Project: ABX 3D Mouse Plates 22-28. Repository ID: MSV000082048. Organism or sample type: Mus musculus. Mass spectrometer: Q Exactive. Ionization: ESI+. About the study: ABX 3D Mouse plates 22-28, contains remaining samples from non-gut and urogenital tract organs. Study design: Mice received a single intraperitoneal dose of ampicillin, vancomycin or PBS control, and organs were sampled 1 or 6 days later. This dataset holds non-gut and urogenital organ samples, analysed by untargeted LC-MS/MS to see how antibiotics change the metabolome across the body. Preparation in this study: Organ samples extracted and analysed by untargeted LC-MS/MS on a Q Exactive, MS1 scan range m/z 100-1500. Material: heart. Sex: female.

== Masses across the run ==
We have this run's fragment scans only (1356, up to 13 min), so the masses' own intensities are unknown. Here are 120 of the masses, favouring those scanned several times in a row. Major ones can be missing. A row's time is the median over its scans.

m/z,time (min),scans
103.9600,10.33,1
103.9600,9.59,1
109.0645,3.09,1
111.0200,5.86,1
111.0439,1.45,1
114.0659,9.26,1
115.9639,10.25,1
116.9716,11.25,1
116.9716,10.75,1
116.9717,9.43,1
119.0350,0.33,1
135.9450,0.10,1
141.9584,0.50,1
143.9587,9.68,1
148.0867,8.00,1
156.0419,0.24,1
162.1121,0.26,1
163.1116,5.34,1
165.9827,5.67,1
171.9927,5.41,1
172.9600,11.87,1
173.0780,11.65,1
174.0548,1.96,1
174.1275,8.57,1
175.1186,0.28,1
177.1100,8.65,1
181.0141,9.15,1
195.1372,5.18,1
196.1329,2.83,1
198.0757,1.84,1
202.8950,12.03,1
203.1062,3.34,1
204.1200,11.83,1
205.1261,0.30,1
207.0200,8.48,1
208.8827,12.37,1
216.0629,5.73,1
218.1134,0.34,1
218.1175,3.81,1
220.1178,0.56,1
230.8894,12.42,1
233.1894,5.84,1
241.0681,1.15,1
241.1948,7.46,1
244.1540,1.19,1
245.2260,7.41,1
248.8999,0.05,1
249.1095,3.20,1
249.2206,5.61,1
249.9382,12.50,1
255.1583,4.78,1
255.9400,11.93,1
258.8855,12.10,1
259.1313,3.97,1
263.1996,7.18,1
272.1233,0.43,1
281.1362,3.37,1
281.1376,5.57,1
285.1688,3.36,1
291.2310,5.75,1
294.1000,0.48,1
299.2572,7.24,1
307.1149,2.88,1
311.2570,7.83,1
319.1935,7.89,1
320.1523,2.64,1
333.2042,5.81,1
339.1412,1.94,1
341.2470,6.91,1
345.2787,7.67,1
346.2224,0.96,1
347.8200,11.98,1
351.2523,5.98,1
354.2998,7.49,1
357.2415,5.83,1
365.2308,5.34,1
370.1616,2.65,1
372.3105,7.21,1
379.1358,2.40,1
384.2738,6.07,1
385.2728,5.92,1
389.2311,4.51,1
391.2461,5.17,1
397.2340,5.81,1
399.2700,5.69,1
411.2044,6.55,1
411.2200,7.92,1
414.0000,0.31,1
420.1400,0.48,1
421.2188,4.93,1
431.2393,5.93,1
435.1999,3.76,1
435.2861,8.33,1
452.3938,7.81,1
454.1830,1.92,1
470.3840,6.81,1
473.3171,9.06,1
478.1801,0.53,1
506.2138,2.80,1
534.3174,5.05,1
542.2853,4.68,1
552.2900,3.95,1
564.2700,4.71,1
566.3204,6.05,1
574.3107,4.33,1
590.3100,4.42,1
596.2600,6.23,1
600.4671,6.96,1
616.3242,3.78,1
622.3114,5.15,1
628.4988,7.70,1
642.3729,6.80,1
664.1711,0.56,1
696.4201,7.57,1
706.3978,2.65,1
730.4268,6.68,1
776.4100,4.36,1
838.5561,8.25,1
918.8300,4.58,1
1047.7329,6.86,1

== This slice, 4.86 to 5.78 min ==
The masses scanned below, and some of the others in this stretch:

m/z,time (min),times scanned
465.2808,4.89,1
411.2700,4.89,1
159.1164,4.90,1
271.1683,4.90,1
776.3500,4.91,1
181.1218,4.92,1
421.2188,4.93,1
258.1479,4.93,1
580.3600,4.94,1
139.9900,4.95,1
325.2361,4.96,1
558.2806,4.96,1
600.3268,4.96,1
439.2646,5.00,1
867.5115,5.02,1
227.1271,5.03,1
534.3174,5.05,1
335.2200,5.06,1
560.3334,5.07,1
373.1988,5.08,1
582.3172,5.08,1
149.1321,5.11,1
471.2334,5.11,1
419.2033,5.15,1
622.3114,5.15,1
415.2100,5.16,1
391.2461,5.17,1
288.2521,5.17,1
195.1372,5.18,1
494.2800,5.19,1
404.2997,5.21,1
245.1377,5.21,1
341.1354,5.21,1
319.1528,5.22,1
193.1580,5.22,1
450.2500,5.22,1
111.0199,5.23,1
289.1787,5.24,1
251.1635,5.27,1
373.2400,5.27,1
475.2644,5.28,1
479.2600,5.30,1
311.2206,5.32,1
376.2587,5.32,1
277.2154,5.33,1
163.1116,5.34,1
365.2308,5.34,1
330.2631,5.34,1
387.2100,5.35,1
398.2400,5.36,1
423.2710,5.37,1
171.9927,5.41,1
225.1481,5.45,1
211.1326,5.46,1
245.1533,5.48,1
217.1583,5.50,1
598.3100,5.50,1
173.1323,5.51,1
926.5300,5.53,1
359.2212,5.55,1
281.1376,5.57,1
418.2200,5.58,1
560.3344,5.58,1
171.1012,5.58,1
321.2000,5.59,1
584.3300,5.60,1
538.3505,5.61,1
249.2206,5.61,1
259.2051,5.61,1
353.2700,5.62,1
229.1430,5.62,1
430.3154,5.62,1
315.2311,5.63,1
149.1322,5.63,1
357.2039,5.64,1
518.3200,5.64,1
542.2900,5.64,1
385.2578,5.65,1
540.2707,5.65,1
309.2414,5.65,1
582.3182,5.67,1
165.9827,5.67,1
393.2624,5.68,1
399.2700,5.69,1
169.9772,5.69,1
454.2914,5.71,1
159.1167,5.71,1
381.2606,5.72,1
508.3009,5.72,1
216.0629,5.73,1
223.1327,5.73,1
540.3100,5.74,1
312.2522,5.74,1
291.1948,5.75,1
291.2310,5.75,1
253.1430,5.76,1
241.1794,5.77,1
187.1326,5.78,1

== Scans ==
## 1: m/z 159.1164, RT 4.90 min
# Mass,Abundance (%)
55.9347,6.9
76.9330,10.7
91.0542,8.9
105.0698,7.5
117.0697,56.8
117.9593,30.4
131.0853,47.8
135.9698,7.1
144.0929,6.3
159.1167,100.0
The ion is C12H15+.
Peak assignments:
91.0542 C7H7+
105.0698 C8H9+
117.0697 C9H9+
131.0853 C10H11+
144.0929 C11H12+•
159.1167 C12H15+ precursor

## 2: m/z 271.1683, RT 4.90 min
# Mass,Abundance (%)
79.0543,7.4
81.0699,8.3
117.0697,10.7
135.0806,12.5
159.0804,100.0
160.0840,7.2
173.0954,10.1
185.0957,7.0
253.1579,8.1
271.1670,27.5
The ion is C18H23O2+.
Peak assignments:
79.0543 C6H7+
81.0699 C6H9+
117.0697 C9H9+
135.0806 C9H11O+
159.0804 C11H11O+
173.0954 C12H13O+
185.0957 C13H13O+
253.1579 C18H21O+
271.1670 C18H23O2+ precursor

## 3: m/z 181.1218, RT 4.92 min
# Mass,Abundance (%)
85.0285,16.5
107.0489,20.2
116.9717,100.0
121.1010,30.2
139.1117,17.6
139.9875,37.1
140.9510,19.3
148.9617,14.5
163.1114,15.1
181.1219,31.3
Ion C11H17O2+, likely [M+H]+ of C11H16O2; structure open.
Peak assignments:
85.0285 C4H5O2+
107.0489 C7H7O+
121.1010 C9H13+
139.1117 C9H15O+
163.1114 C11H15O+
181.1219 C11H17O2+ precursor
Candidates for C11H16O2 [M+H]+, with the chance of each:
Dihydroactinidiolide, CC1(C)CCCC2(C)OC(=O)C=C12, p=0.18
other, p=0.82

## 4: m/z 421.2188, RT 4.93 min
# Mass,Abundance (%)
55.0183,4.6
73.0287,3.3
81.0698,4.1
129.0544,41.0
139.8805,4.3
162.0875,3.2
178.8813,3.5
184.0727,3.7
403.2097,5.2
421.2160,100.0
Mass differences fit H2O to 403.2097. Ranked ion formulas (unconfirmed): C21H34NaO7+ 0.79. The first would be C21H34O7 as [M+Na]+. Assuming C21H34NaO7+: peaks explained: 403.2097 C21H32NaO6+, 129.0544 C6H9O3+, 81.0698 C6H9+, 73.0287 C3H5O2+, 55.0183 C3H3O+. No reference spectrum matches.

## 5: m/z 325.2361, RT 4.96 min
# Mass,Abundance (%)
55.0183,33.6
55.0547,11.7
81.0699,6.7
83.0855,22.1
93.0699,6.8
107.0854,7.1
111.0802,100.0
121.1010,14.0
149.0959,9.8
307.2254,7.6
Tentatively the lipid FA 18:3;O2 methyl ester (C19H32O4, [M+H]+).
Peak assignments:
55.0183 C3H3O+
55.0547 C4H7+
81.0699 C6H9+
83.0855 C6H11+
93.0699 C7H9+
107.0854 C8H11+
111.0802 C7H11O+
121.1010 C9H13+
149.0959 C10H13O+
307.2254 C19H31O3+

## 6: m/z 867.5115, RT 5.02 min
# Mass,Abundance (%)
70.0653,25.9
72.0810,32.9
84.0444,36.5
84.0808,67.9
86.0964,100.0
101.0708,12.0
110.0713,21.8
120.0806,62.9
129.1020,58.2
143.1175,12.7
Small ions: 143.1175 C7H15N2O+, 129.1020 C6H13N2O+, 120.0806 C8H10N+, 110.0713 C5H8N3+, 101.0708 C4H9N2O+, 86.0964 C5H12N+, 84.0808 C5H10N+, 84.0444 C4H6NO+, 72.0810 C4H10N+, 70.0653 C4H8N+. No confident formula. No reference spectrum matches.

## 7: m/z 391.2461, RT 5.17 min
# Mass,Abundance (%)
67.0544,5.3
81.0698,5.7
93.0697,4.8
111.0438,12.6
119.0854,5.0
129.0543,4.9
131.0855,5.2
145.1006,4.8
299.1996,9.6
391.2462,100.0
The ion is C23H35O5+.
Peak assignments:
67.0544 C5H7+
81.0698 C6H9+
93.0697 C7H9+
111.0438 C6H7O2+
119.0854 C9H11+
129.0543 C6H9O3+
131.0855 C10H11+
145.1006 C11H13+
299.1996 C20H27O2+
391.2462 C23H35O5+ precursor
Candidates, with the chance of each:
CCCCCC(O)C=CC1C=CC(=O)C1CC=CCCCC(=O)OC(CO)CO as [M+H-H2O]+, p=0.06
CCCCCC(O)C=CC1C(=O)C=CC1CC=CCCCC(=O)OCC(O)CO as [M+H-H2O]+, p=0.05
2-glyceryl-15-deoxy-Delta(12,14)-prostaglandin J2, CCCCCC=CC=C1C(=O)C=CC1CC=CCCCC(=O)OC(CO)CO as [M+H]+, p=0.04
other, p=0.85

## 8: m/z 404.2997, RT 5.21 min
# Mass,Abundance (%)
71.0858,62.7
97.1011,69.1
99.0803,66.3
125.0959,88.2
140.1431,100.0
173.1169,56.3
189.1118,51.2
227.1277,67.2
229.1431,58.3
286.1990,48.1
Tentative composition C21H42NO6+.
Peak assignments:
71.0858 C5H11+
97.1011 C7H13+
99.0803 C6H11O+
125.0959 C8H13O+
140.1431 C9H18N+
173.1169 C9H17O3+
189.1118 C9H17O4+
229.1431 C12H21O4+

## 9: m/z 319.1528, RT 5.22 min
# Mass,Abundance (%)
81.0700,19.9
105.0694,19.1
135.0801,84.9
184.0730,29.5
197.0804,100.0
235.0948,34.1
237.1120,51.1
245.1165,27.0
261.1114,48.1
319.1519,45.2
Ion C18H23O5+, likely [M+H]+ of C18H22O5; structure open.
Peak assignments:
81.0700 C6H9+
105.0694 C8H9+
135.0801 C9H11O+
197.0804 C10H13O4+
237.1120 C13H17O4+
245.1165 C15H17O3+
261.1114 C15H17O4+
319.1519 C18H23O5+ precursor

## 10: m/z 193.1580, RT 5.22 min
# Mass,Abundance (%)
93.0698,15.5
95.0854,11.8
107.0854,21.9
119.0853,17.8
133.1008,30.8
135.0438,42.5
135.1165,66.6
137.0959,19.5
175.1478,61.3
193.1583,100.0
The ion is C13H21O+. Likely class: Prenol lipids.
Peak assignments:
93.0698 C7H9+
95.0854 C7H11+
107.0854 C8H11+
119.0853 C9H11+
133.1008 C10H13+
135.1165 C10H15+
137.0959 C9H13O+
175.1478 C13H19+
193.1583 C13H21O+ precursor
Candidates, with the chance of each:
Ionone, CC(=O)C=CC1C(C)=CCCC1(C)C as [M+H]+, p=0.15
4-(6,6-dimethyl-2-bicyclo[3.1.1]hept-2-enyl)butan-2-one, CC(=O)CCC1=CCC2CC1C2(C)C as [M+H]+, p=0.03
C=C1CCC(O)C(C)(C)C1CCC(C)=O as [M+H-H2O]+, p=0.03
other, p=0.79

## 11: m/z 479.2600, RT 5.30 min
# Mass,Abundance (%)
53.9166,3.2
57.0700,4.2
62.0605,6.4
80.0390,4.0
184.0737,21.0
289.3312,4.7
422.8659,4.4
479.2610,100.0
Small ions: 62.0605 C2H8NO+, 57.0700 C4H9+. No confident formula. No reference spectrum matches.

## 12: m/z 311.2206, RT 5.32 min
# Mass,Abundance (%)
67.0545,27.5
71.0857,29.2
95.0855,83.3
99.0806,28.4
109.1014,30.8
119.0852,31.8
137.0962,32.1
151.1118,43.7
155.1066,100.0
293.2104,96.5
The ion is C18H31O4+.
Peak assignments:
67.0545 C5H7+
71.0857 C5H11+
95.0855 C7H11+
99.0806 C6H11O+
109.1014 C8H13+
119.0852 C9H11+
137.0962 C9H13O+
151.1118 C10H15O+
155.1066 C9H15O2+
293.2104 C18H29O3+

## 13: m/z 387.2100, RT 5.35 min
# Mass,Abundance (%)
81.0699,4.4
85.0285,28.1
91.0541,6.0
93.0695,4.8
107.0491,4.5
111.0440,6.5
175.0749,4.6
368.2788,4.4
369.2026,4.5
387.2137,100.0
Small ions: 111.0440 C6H7O2+, 107.0491 C7H7O+, 93.0695 C7H9+, 91.0541 C7H7+, 85.0285 C4H5O2+, 81.0699 C6H9+. No confident formula. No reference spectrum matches.

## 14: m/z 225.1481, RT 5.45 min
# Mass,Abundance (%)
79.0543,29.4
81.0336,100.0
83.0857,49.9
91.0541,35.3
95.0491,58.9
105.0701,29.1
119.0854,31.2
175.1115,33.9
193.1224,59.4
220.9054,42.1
Ion C13H21O3+, likely [M+H]+ of C13H20O3; structure open.
Peak assignments:
79.0543 C6H7+
81.0336 C5H5O+
83.0857 C6H11+
91.0541 C7H7+
95.0491 C6H7O+
105.0701 C8H9+
119.0854 C9H11+
175.1115 C12H15O+
193.1224 C12H17O2+
Candidates for C13H20O3 [M+H]+, with the chance of each:
methyl 8-(furan-2-yl)octanoate, COC(=O)CCCCCCCc1ccco1, p=0.28
1-(furan-2-yl)-6-methoxy-6-methylheptan-3-one, COC(C)(C)CCC(=O)CCc1ccco1, p=0.04
other, p=0.68

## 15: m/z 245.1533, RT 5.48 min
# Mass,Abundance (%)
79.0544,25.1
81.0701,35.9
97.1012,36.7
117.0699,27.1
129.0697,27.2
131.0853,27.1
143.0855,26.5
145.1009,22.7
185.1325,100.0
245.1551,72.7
Mass differences fit C2H4O2 to 185.1325. Ranked ion formulas (unconfirmed): C16H21O2+ 0.86. Assuming C16H21O2+: fragments: 185.1325 C14H17+, 145.1009 C11H13+, 143.0855 C11H11+, 131.0853 C10H11+, 129.0697 C10H9+, 117.0699 C9H9+, 97.1012 C7H13+, 81.0701 C6H9+, 79.0544 C6H7+. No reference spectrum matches.

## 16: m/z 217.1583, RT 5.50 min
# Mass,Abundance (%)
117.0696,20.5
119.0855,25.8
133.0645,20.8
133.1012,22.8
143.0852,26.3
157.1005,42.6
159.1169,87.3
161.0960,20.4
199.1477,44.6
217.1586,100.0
The ion is C15H21O+.
Peak assignments:
117.0696 C9H9+
119.0855 C9H11+
133.0645 C9H9O+
133.1012 C10H13+
143.0852 C11H11+
157.1005 C12H13+
159.1169 C12H15+
161.0960 C11H13O+
199.1477 C15H19+
217.1586 C15H21O+ precursor

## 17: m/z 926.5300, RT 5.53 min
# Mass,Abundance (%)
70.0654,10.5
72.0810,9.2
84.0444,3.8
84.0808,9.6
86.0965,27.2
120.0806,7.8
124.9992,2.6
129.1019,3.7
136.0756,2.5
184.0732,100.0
Small ions: 120.0806 C8H10N+, 86.0965 C5H12N+, 84.0808 C5H10N+, 72.0810 C4H10N+, 70.0654 C4H8N+. No confident formula. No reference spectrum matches.

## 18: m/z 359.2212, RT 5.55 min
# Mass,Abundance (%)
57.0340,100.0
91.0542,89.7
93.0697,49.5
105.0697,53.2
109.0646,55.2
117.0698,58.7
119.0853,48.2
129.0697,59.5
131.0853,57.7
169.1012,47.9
The ion is C22H31O4+.
Peak assignments:
57.0340 C3H5O+
91.0542 C7H7+
93.0697 C7H9+
105.0697 C8H9+
109.0646 C7H9O+
117.0698 C9H9+
119.0853 C9H11+
129.0697 C10H9+
131.0853 C10H11+
169.1012 C13H13+

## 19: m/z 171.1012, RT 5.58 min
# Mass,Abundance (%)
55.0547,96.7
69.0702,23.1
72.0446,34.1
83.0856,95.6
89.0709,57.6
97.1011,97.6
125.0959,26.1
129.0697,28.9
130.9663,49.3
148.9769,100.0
The ion is C9H15O3+. Likely class: Lactones.
Peak assignments:
55.0547 C4H7+
69.0702 C5H9+
83.0856 C6H11+
97.1011 C7H13+
125.0959 C8H13O+

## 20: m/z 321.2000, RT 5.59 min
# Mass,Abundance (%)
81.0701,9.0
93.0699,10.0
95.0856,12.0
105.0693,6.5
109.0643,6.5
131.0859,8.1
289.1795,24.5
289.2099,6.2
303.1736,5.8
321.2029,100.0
Small ions: 131.0859 C10H11+, 109.0643 C7H9O+, 105.0693 C8H9+, 95.0856 C7H11+, 93.0699 C7H9+, 81.0701 C6H9+. No confident formula. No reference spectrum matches.

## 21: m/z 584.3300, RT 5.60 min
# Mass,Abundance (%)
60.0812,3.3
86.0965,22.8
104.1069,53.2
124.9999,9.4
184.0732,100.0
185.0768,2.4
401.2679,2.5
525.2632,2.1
Tentatively the lipid LPC 22:6;O (C30H50NO8P, [M+H]+).
Peak assignments:
86.0965 C5H12N+
104.1069 C5H14NO+
124.9999 C2H6O4P+
184.0732 C5H15NO4P+

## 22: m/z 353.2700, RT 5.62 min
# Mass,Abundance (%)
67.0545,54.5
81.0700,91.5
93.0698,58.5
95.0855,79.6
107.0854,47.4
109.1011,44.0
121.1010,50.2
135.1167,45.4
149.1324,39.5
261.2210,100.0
Small ions: 149.1324 C11H17+, 135.1167 C10H15+, 121.1010 C9H13+, 109.1011 C8H13+, 107.0854 C8H11+, 95.0855 C7H11+, 93.0698 C7H9+, 81.0700 C6H9+, 67.0545 C5H7+. No confident formula. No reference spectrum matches.

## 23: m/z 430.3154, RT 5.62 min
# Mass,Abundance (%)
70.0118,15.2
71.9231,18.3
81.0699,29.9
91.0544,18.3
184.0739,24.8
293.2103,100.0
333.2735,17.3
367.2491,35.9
Small ions: 91.0544 C7H7+, 81.0699 C6H9+. No confident formula. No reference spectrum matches.

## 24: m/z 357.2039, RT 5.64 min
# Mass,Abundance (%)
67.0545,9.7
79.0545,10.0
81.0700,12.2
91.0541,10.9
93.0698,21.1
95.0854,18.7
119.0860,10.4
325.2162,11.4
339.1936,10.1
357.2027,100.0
Mass differences fit H2O to 339.1936. Ranked ion formulas (unconfirmed): C22H29O4+ 0.80. Assuming C22H29O4+: peaks explained: 119.0860 C9H11+, 95.0854 C7H11+, 93.0698 C7H9+, 91.0541 C7H7+, 81.0700 C6H9+, 79.0545 C6H7+, 67.0545 C5H7+. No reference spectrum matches.

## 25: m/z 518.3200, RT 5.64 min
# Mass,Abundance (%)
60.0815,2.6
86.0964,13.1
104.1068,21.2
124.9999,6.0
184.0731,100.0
Tentative composition C24H50NNaO7P+. The call may need more than this one scan.
Peak assignments:
86.0964 C5H12N+
104.1068 C5H14NO+

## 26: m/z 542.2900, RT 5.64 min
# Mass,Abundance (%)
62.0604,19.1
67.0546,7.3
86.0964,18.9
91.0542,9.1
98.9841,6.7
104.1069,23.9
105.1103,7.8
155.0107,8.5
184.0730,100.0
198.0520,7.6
Small ions: 104.1069 C5H14NO+, 91.0542 C7H7+, 86.0964 C5H12N+, 67.0546 C5H7+, 62.0604 C2H8NO+. No confident formula. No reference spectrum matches.

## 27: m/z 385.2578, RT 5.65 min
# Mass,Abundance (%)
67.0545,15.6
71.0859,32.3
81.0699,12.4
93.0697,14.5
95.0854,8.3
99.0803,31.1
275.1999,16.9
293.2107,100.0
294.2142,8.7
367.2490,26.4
Tentatively the lipid MG 18:3;O2 (C21H36O6, [M+H]+).
Peak assignments:
67.0545 C5H7+
71.0859 C5H11+
81.0699 C6H9+
93.0697 C7H9+
95.0854 C7H11+
99.0803 C6H11O+
275.1999 C18H27O2+
293.2107 C18H29O3+

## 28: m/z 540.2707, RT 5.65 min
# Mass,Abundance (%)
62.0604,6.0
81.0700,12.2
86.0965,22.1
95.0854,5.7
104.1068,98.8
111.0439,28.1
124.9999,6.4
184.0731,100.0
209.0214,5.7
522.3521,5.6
Small ions: 111.0439 C6H7O2+, 104.1068 C5H14NO+, 95.0854 C7H11+, 86.0965 C5H12N+, 81.0700 C6H9+, 62.0604 C2H8NO+. Ranked ion formulas (unconfirmed): C27H43NO8P+ 0.37. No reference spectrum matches.

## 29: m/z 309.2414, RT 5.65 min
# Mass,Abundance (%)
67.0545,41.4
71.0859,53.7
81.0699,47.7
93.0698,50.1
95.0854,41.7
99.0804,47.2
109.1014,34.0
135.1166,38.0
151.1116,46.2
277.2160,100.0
Tentatively the lipid FA 18:3;O methyl ester (C19H32O3, [M+H]+).
Peak assignments:
67.0545 C5H7+
71.0859 C5H11+
81.0699 C6H9+
93.0698 C7H9+
95.0854 C7H11+
99.0804 C6H11O+
109.1014 C8H13+
135.1166 C10H15+
151.1116 C10H15O+
277.2160 C18H29O2+

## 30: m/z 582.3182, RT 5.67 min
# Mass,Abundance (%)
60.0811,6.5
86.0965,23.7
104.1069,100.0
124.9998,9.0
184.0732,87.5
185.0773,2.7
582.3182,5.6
Tentative composition C30H49NO8P+. Likely class: Glycerophospholipids.
Peak assignments:
60.0811 C3H10N+
86.0965 C5H12N+
104.1069 C5H14NO+
124.9998 C2H6O4P+
184.0732 C5H15NO4P+
582.3182 C30H49NO8P+ precursor

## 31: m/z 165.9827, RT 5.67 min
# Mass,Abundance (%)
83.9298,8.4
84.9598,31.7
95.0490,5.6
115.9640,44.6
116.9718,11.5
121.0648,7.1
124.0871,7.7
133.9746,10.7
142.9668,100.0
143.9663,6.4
Reads as inorganic or metal-containing ion.

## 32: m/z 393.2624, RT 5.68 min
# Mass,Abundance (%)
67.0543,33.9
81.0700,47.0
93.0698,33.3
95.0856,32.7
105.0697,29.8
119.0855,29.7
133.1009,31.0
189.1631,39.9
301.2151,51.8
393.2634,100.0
Tentatively the lipid MG 20:5;O (C23H36O5, [M+H]+).
Peak assignments:
67.0543 C5H7+
81.0700 C6H9+
93.0698 C7H9+
95.0856 C7H11+
105.0697 C8H9+
119.0855 C9H11+
133.1009 C10H13+
189.1631 C14H21+
301.2151 C20H29O2+
393.2634 C23H37O5+ precursor

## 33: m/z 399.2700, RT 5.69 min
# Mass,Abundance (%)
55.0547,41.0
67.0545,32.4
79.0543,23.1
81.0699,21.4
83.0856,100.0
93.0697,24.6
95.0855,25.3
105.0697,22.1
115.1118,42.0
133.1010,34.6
Small ions: 133.1010 C10H13+, 115.1118 C7H15O+, 105.0697 C8H9+, 95.0855 C7H11+, 93.0697 C7H9+, 83.0856 C6H11+, 81.0699 C6H9+, 79.0543 C6H7+, 67.0545 C5H7+, 55.0547 C4H7+. No confident formula. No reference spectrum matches.

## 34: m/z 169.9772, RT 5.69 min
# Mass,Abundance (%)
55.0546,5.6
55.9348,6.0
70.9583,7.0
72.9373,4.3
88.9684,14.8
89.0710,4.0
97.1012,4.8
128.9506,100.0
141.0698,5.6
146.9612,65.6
Reads as inorganic or metal-containing ion.

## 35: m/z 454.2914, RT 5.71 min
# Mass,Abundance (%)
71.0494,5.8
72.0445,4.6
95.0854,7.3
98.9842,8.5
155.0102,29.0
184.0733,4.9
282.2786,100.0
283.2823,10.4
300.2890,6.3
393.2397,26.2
Probably LPE 16:0, C21H44NO7P, as [M+H]+.
Peak assignments:
71.0494 C4H7O+
72.0445 C3H6NO+
95.0854 C7H11+
98.9842 H4O4P+
155.0102 C3H8O5P+
184.0733 C5H15NO4P+
282.2786 C18H36NO+
300.2890 C18H38NO2+
393.2397 C19H38O6P+

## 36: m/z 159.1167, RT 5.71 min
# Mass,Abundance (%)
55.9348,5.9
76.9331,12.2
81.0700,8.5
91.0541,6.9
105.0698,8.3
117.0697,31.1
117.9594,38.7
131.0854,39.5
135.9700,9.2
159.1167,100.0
The ion is C12H15+.
Peak assignments:
81.0700 C6H9+
91.0541 C7H7+
105.0698 C8H9+
117.0697 C9H9+
131.0854 C10H11+
159.1167 C12H15+ precursor

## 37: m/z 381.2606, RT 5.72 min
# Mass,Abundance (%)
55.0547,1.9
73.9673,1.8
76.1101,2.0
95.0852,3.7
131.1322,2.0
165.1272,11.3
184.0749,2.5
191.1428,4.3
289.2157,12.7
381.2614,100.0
Small ions: 165.1272 C11H17O+, 95.0852 C7H11+, 55.0547 C4H7+. Ranked ion formulas (unconfirmed): C20H38NaO5+ 0.10. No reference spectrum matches.

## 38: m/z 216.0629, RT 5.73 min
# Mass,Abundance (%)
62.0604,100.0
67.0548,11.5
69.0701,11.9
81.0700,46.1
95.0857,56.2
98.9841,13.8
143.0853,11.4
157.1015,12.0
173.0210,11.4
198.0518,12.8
[M+H]+ of C5H14NO6P, probably glycerol-3-phosphoethanolamine, NCCOP(=O)(O)OCC(O)CO. Likely class: Glycerophospholipids. This scan alone may not settle the call.
Peak assignments:
62.0604 C2H8NO+
67.0548 C5H7+
69.0701 C5H9+
98.9841 H4O4P+
173.0210 C3H10O6P+
198.0518 C5H13NO5P+
Candidates for C5H14NO6P [M+H]+, with the chance of each:
glycerol-3-phosphoethanolamine, NCCOP(=O)(O)OCC(O)CO, p=0.81
other, p=0.19

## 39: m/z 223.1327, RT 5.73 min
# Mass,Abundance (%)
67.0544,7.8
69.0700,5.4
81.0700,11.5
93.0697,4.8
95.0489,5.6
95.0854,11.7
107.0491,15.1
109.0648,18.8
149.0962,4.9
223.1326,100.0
The ion is C13H19O3+.
Peak assignments:
67.0544 C5H7+
69.0700 C5H9+
81.0700 C6H9+
93.0697 C7H9+
95.0489 C6H7O+
95.0854 C7H11+
107.0491 C7H7O+
109.0648 C7H9O+
149.0962 C10H13O+
223.1326 C13H19O3+ precursor

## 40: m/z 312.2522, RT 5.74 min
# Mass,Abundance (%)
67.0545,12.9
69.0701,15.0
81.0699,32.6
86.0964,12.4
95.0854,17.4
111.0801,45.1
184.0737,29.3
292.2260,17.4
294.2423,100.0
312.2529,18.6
The ion is C18H34NO3+.
Peak assignments:
67.0545 C5H7+
69.0701 C5H9+
81.0699 C6H9+
86.0964 C5H12N+
95.0854 C7H11+
111.0801 C7H11O+
294.2423 C18H32NO2+
312.2529 C18H34NO3+ precursor

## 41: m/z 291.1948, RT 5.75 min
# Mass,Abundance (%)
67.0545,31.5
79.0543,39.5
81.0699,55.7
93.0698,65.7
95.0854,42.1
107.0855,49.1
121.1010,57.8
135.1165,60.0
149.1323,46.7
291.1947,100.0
The ion is C18H27O3+.
Peak assignments:
67.0545 C5H7+
79.0543 C6H7+
81.0699 C6H9+
93.0698 C7H9+
95.0854 C7H11+
107.0855 C8H11+
121.1010 C9H13+
135.1165 C10H15+
149.1323 C11H17+
291.1947 C18H27O3+ precursor

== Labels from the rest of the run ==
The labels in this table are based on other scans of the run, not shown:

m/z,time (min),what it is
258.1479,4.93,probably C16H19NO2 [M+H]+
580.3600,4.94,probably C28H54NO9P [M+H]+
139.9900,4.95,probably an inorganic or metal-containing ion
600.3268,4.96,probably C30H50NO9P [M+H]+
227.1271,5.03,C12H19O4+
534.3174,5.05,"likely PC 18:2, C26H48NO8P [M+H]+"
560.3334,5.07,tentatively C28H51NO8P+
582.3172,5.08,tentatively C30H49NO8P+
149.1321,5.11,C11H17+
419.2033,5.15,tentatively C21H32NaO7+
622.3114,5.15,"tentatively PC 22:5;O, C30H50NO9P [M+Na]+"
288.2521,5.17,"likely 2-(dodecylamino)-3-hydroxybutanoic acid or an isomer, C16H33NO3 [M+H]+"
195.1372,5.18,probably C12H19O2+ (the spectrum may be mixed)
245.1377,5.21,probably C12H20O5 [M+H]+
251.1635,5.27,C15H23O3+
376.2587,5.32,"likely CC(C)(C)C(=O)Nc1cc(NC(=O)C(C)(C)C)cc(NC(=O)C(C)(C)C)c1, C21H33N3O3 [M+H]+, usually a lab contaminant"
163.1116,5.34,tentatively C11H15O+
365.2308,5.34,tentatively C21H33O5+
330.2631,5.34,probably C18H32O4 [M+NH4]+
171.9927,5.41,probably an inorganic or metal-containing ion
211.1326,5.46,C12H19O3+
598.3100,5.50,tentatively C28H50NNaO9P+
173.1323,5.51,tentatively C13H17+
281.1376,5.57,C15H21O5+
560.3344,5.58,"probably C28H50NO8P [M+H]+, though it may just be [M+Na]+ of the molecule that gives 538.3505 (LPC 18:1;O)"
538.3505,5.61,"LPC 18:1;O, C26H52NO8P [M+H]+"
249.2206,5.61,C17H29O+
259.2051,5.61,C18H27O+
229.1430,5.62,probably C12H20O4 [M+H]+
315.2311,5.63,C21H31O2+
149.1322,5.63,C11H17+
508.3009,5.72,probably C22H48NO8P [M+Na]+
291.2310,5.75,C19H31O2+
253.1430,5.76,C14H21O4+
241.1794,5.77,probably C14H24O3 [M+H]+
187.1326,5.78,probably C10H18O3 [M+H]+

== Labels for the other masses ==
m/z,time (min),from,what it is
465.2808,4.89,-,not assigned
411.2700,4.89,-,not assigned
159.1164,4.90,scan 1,C12H15+
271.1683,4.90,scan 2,C18H23O2+
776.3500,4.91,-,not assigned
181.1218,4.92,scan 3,probably C11H16O2 [M+H]+
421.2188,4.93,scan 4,not assigned
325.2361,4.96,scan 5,"tentatively FA 18:3;O2 methyl ester, C19H32O4 [M+H]+"
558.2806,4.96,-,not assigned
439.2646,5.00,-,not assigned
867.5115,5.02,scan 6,not assigned
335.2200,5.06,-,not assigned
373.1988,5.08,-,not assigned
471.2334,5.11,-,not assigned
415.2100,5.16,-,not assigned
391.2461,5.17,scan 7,C23H35O5+
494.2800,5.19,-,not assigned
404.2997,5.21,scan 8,tentatively C21H42NO6+
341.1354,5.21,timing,probably [M+Na]+ of the molecule that gives 319.1528 (C18H22O5)
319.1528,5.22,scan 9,probably C18H22O5 [M+H]+
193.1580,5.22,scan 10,C13H21O+
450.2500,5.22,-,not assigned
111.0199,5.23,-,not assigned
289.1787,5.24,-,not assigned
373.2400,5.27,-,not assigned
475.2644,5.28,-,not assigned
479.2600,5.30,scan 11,not assigned
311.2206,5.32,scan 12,C18H31O4+
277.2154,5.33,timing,probably [M+H-2H2O]+ of the molecule that gives 330.2631 (C18H32O4)
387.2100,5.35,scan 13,not assigned
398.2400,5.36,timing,"probably [M+Na]+ of the molecule that gives 376.2587 (C21H33N3O3), usually a lab contaminant"
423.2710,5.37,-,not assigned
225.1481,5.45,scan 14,probably C13H20O3 [M+H]+
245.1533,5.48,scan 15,not assigned
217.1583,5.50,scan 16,C15H21O+
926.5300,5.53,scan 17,not assigned
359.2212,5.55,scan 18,C22H31O4+
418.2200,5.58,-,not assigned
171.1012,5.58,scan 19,C9H15O3+
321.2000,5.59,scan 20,not assigned
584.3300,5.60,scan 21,"tentatively LPC 22:6;O, C30H50NO8P [M+H]+"
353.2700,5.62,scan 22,not assigned
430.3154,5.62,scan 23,not assigned
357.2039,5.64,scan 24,not assigned
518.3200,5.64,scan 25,tentatively C24H50NNaO7P+
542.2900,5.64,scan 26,not assigned
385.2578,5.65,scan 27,"tentatively MG 18:3;O2, C21H36O6 [M+H]+"
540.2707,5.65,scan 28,not assigned
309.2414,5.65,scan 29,"tentatively FA 18:3;O methyl ester, C19H32O3 [M+H]+"
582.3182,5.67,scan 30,tentatively C30H49NO8P+
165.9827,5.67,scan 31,probably an inorganic or metal-containing ion
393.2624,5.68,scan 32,"tentatively MG 20:5;O, C23H36O5 [M+H]+"
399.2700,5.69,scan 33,not assigned
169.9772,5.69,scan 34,probably an inorganic or metal-containing ion
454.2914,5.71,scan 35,"likely LPE 16:0, C21H44NO7P [M+H]+"
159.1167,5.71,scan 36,C12H15+
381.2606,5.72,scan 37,not assigned
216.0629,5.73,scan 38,"likely glycerol-3-phosphoethanolamine, C5H14NO6P [M+H]+"
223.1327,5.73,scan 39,C13H19O3+
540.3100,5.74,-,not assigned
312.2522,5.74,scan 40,C18H34NO3+
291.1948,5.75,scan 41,C18H27O3+

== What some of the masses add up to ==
- At 5.22 min, 2 masses probably come from one molecule, C18H22O5: 319.1528 [M+H]+ and 341.1354 [M+Na]+.
- At 5.32 min, 2 masses probably come from one molecule, likely CC(C)(C)C(=O)Nc1cc(NC(=O)C(C)(C)C)cc(NC(=O)C(C)(C)C)c1 (C21H33N3O3), usually a lab contaminant: 376.2587 [M+H]+ and 398.2400 [M+Na]+.
- At 5.34 min, 2 masses probably come from one molecule, C18H32O4: 330.2631 [M+NH4]+ and 277.2154 [M+H-2H2O]+.